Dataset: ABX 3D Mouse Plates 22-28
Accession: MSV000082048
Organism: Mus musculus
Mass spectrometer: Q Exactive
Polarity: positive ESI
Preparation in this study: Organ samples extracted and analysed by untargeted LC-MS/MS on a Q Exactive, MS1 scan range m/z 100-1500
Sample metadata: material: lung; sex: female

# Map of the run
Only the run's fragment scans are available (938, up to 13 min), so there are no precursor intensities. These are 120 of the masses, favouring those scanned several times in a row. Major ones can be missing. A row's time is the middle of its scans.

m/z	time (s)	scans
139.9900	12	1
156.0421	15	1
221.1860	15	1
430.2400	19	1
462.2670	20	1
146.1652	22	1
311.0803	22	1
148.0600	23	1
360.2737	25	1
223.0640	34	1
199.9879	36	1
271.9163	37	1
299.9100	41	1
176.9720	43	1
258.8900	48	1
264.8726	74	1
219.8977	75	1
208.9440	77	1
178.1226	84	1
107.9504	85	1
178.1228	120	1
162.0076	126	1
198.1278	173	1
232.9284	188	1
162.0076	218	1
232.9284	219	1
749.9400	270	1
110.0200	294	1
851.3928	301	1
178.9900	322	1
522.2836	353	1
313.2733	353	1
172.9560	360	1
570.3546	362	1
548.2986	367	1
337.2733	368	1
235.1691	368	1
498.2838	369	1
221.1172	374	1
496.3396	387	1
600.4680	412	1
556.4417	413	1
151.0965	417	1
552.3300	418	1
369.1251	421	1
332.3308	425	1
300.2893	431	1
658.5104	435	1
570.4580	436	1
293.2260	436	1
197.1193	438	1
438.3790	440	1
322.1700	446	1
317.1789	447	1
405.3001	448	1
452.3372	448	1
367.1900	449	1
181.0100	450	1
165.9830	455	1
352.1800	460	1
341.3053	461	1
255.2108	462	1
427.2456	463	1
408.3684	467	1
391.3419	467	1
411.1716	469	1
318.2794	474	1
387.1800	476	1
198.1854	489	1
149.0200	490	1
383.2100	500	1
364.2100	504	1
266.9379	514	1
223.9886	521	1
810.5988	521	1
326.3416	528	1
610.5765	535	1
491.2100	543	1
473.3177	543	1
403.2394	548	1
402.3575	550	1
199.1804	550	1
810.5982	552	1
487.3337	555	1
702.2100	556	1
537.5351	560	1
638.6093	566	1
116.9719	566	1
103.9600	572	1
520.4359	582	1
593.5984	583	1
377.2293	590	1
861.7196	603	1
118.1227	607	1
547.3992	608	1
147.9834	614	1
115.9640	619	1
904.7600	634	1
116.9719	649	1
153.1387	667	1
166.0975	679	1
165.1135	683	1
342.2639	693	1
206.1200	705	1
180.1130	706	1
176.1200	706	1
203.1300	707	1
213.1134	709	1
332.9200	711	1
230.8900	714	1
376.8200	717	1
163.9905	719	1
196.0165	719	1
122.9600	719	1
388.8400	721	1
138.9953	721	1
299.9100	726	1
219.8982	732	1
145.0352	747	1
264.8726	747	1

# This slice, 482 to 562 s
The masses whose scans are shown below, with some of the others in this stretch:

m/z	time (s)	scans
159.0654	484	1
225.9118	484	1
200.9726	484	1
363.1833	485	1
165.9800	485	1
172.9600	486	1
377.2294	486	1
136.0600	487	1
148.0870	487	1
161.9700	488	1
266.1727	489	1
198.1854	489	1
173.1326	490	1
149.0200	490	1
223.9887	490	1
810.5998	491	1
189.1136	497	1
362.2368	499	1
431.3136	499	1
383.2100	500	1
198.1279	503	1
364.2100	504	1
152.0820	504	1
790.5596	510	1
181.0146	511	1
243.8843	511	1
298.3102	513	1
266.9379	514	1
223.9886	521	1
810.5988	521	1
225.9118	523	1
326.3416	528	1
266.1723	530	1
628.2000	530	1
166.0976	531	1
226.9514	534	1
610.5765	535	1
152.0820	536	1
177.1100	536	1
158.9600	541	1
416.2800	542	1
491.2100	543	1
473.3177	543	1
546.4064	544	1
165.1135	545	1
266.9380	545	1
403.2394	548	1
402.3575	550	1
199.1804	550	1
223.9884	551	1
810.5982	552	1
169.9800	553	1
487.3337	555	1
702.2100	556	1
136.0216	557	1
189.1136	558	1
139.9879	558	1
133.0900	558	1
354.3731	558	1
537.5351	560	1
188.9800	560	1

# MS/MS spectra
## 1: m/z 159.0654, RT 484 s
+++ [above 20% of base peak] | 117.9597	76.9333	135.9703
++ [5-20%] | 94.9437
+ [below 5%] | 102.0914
Likely inorganic or metal-containing ion.

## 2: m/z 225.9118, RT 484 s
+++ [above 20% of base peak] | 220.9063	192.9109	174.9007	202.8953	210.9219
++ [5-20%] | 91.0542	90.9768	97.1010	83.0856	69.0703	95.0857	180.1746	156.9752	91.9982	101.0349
Likely inorganic or metal-containing ion.

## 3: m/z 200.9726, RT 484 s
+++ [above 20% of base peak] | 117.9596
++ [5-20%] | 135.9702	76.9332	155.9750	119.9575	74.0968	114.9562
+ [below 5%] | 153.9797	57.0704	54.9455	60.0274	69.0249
Likely inorganic or metal-containing ion.

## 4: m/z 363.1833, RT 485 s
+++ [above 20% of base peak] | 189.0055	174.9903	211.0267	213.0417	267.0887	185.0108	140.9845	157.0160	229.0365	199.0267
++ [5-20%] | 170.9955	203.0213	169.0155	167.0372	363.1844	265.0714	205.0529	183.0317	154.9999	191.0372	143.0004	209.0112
Likely metal adduct ion.

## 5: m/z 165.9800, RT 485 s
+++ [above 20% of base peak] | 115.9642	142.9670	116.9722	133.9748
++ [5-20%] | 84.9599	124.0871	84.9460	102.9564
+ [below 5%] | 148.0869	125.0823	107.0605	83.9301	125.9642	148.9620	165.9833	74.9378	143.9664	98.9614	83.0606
Likely inorganic or metal-containing ion.

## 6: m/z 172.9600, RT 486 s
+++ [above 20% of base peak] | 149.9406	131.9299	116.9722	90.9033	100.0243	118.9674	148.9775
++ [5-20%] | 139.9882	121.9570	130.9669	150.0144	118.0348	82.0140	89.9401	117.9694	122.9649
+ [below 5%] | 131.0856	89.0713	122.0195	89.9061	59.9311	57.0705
Likely inorganic or metal-containing ion.

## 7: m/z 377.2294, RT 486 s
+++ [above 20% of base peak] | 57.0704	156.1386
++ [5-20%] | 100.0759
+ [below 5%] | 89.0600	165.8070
By mass alone: 156.1386 C9H18NO+, 100.0759 C5H10NO+, 57.0704 C4H9+. No confident formula. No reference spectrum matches.

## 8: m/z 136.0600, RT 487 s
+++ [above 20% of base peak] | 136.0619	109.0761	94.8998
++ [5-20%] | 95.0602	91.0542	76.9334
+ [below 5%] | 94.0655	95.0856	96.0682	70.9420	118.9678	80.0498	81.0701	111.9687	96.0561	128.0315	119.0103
No confident formula. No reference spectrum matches.

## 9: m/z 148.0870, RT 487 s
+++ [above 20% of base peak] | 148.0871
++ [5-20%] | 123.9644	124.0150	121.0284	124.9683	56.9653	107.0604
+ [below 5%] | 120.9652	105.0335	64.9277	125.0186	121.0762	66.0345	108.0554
Ion formula probably C8H10N3+.

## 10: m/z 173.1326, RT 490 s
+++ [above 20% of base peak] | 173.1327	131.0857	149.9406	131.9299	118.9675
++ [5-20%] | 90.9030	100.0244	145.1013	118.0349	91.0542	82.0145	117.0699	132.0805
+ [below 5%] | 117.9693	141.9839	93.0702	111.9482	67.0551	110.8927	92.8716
The ion is C13H17+.

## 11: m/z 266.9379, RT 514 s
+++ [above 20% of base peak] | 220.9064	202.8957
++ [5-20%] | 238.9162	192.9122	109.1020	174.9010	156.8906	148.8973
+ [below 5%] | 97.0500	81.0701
Likely inorganic or metal-containing ion.

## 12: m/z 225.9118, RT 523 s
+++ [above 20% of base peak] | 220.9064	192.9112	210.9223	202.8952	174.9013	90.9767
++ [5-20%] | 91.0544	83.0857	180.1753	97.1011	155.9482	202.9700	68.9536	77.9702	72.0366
Likely inorganic or metal-containing ion.

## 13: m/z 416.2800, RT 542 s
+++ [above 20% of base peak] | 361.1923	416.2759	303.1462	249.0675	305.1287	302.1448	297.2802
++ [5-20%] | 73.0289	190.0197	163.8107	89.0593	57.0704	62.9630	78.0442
By mass alone: 89.0593 C4H9O2+, 73.0289 C3H5O2+, 57.0704 C4H9+. No confident formula. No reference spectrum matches.

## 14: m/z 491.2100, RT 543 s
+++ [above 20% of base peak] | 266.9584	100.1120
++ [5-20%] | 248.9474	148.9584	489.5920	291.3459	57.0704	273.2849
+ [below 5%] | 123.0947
By mass alone: 100.1120 C6H14N+, 57.0704 C4H9+. No confident formula. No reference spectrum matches.

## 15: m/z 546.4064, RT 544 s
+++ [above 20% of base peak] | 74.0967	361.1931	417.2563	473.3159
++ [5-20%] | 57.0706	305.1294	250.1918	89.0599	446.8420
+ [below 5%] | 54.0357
By mass alone: 89.0599 C4H9O2+, 74.0967 C4H12N+. No confident formula. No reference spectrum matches.

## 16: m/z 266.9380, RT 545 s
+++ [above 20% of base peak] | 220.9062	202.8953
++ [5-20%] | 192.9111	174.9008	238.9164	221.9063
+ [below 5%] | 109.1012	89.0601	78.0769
Likely inorganic or metal-containing ion.

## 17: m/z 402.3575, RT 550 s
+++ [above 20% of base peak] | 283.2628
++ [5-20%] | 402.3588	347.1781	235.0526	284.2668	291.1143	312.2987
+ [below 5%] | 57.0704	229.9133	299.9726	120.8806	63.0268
Tentative formulas, best first: C23H48NO4+, score 0.45. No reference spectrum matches.

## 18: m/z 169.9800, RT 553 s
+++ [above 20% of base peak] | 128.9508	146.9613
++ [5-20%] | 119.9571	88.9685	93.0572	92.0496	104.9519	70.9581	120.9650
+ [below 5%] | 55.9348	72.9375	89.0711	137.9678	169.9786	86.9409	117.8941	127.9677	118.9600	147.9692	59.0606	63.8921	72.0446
Likely inorganic or metal-containing ion.

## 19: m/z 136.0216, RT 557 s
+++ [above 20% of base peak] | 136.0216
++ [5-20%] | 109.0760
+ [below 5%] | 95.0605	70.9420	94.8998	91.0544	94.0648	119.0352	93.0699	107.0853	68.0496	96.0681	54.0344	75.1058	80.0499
Ion formula probably C7H6NS+. The call may need more than this one scan.

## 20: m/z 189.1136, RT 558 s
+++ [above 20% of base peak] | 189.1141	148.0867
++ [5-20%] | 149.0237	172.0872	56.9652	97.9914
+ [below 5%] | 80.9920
The ion is C10H13N4+. A better scan would help confirm this.

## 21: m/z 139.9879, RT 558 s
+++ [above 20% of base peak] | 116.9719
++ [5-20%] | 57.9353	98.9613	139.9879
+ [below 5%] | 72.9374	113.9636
Likely inorganic or metal-containing ion.

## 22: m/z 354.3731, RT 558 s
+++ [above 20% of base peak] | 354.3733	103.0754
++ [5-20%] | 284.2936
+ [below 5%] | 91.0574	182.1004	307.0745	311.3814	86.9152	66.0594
The ion is C23H48NO+. A better scan would help confirm this.

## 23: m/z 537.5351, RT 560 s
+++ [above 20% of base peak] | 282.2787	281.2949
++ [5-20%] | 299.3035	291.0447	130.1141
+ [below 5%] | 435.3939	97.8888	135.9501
Likely N-[2-(hexadecanoylamino)ethyl]hexadecanamide, CCCCCCCCCCCCCCCC(=O)NCCNC(=O)CCCCCCCCCCCCCCC or a close isomer (C34H68N2O2, [M+H]+).
Peak formulas, by exact mass: 281.2949 C18H37N2+; 282.2787 C18H36NO+

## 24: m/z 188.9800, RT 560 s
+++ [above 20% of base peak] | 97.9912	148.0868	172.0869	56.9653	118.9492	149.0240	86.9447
Likely inorganic or metal-containing ion. A better scan would help confirm this.

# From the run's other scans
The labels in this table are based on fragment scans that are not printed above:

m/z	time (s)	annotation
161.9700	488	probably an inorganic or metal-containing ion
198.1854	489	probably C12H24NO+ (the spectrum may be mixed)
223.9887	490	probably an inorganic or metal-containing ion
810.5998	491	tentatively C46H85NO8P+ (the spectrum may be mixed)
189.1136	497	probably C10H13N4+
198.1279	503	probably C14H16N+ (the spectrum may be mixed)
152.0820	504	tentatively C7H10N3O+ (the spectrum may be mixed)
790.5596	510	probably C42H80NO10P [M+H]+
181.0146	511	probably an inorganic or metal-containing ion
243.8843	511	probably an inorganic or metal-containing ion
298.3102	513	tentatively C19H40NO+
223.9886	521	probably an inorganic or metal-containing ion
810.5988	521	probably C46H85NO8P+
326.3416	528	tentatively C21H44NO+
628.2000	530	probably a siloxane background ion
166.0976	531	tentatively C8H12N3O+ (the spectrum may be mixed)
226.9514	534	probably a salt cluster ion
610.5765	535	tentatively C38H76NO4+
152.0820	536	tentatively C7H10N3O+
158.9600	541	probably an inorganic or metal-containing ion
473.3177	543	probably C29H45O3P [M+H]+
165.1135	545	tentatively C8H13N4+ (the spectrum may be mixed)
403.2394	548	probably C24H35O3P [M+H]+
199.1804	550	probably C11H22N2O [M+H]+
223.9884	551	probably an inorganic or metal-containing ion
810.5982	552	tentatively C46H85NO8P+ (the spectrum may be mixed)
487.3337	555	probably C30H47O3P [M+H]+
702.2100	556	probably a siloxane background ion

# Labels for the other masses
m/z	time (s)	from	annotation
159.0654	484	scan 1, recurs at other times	probably an inorganic or metal-containing ion (perhaps background, or a peak's tail)
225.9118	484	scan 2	probably an inorganic or metal-containing ion
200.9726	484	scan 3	probably an inorganic or metal-containing ion
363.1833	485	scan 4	probably a metal adduct ion
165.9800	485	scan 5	probably an inorganic or metal-containing ion
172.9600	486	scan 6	probably an inorganic or metal-containing ion
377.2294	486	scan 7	no label
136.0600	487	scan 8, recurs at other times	no label (perhaps background, or a peak's tail)
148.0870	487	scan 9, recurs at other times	tentatively C8H10N3+ (perhaps background, or a peak's tail)
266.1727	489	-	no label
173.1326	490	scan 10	probably C13H17+
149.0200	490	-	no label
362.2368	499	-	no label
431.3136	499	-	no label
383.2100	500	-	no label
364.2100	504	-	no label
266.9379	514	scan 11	probably an inorganic or metal-containing ion
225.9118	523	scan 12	probably an inorganic or metal-containing ion
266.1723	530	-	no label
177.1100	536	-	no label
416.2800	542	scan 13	no label
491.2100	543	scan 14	no label
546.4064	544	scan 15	no label
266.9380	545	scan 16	probably an inorganic or metal-containing ion
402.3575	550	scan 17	no label
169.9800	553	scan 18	probably an inorganic or metal-containing ion
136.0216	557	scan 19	tentatively C7H6NS+
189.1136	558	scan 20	probably C10H13N4+
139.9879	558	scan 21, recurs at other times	probably an inorganic or metal-containing ion (perhaps background, or a peak's tail)
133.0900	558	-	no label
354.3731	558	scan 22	probably C23H48NO+
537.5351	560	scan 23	likely N-[2-(hexadecanoylamino)ethyl]hexadecanamide or an isomer, C34H68N2O2 [M+H]+, usually a lab contaminant
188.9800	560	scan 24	probably an inorganic or metal-containing ion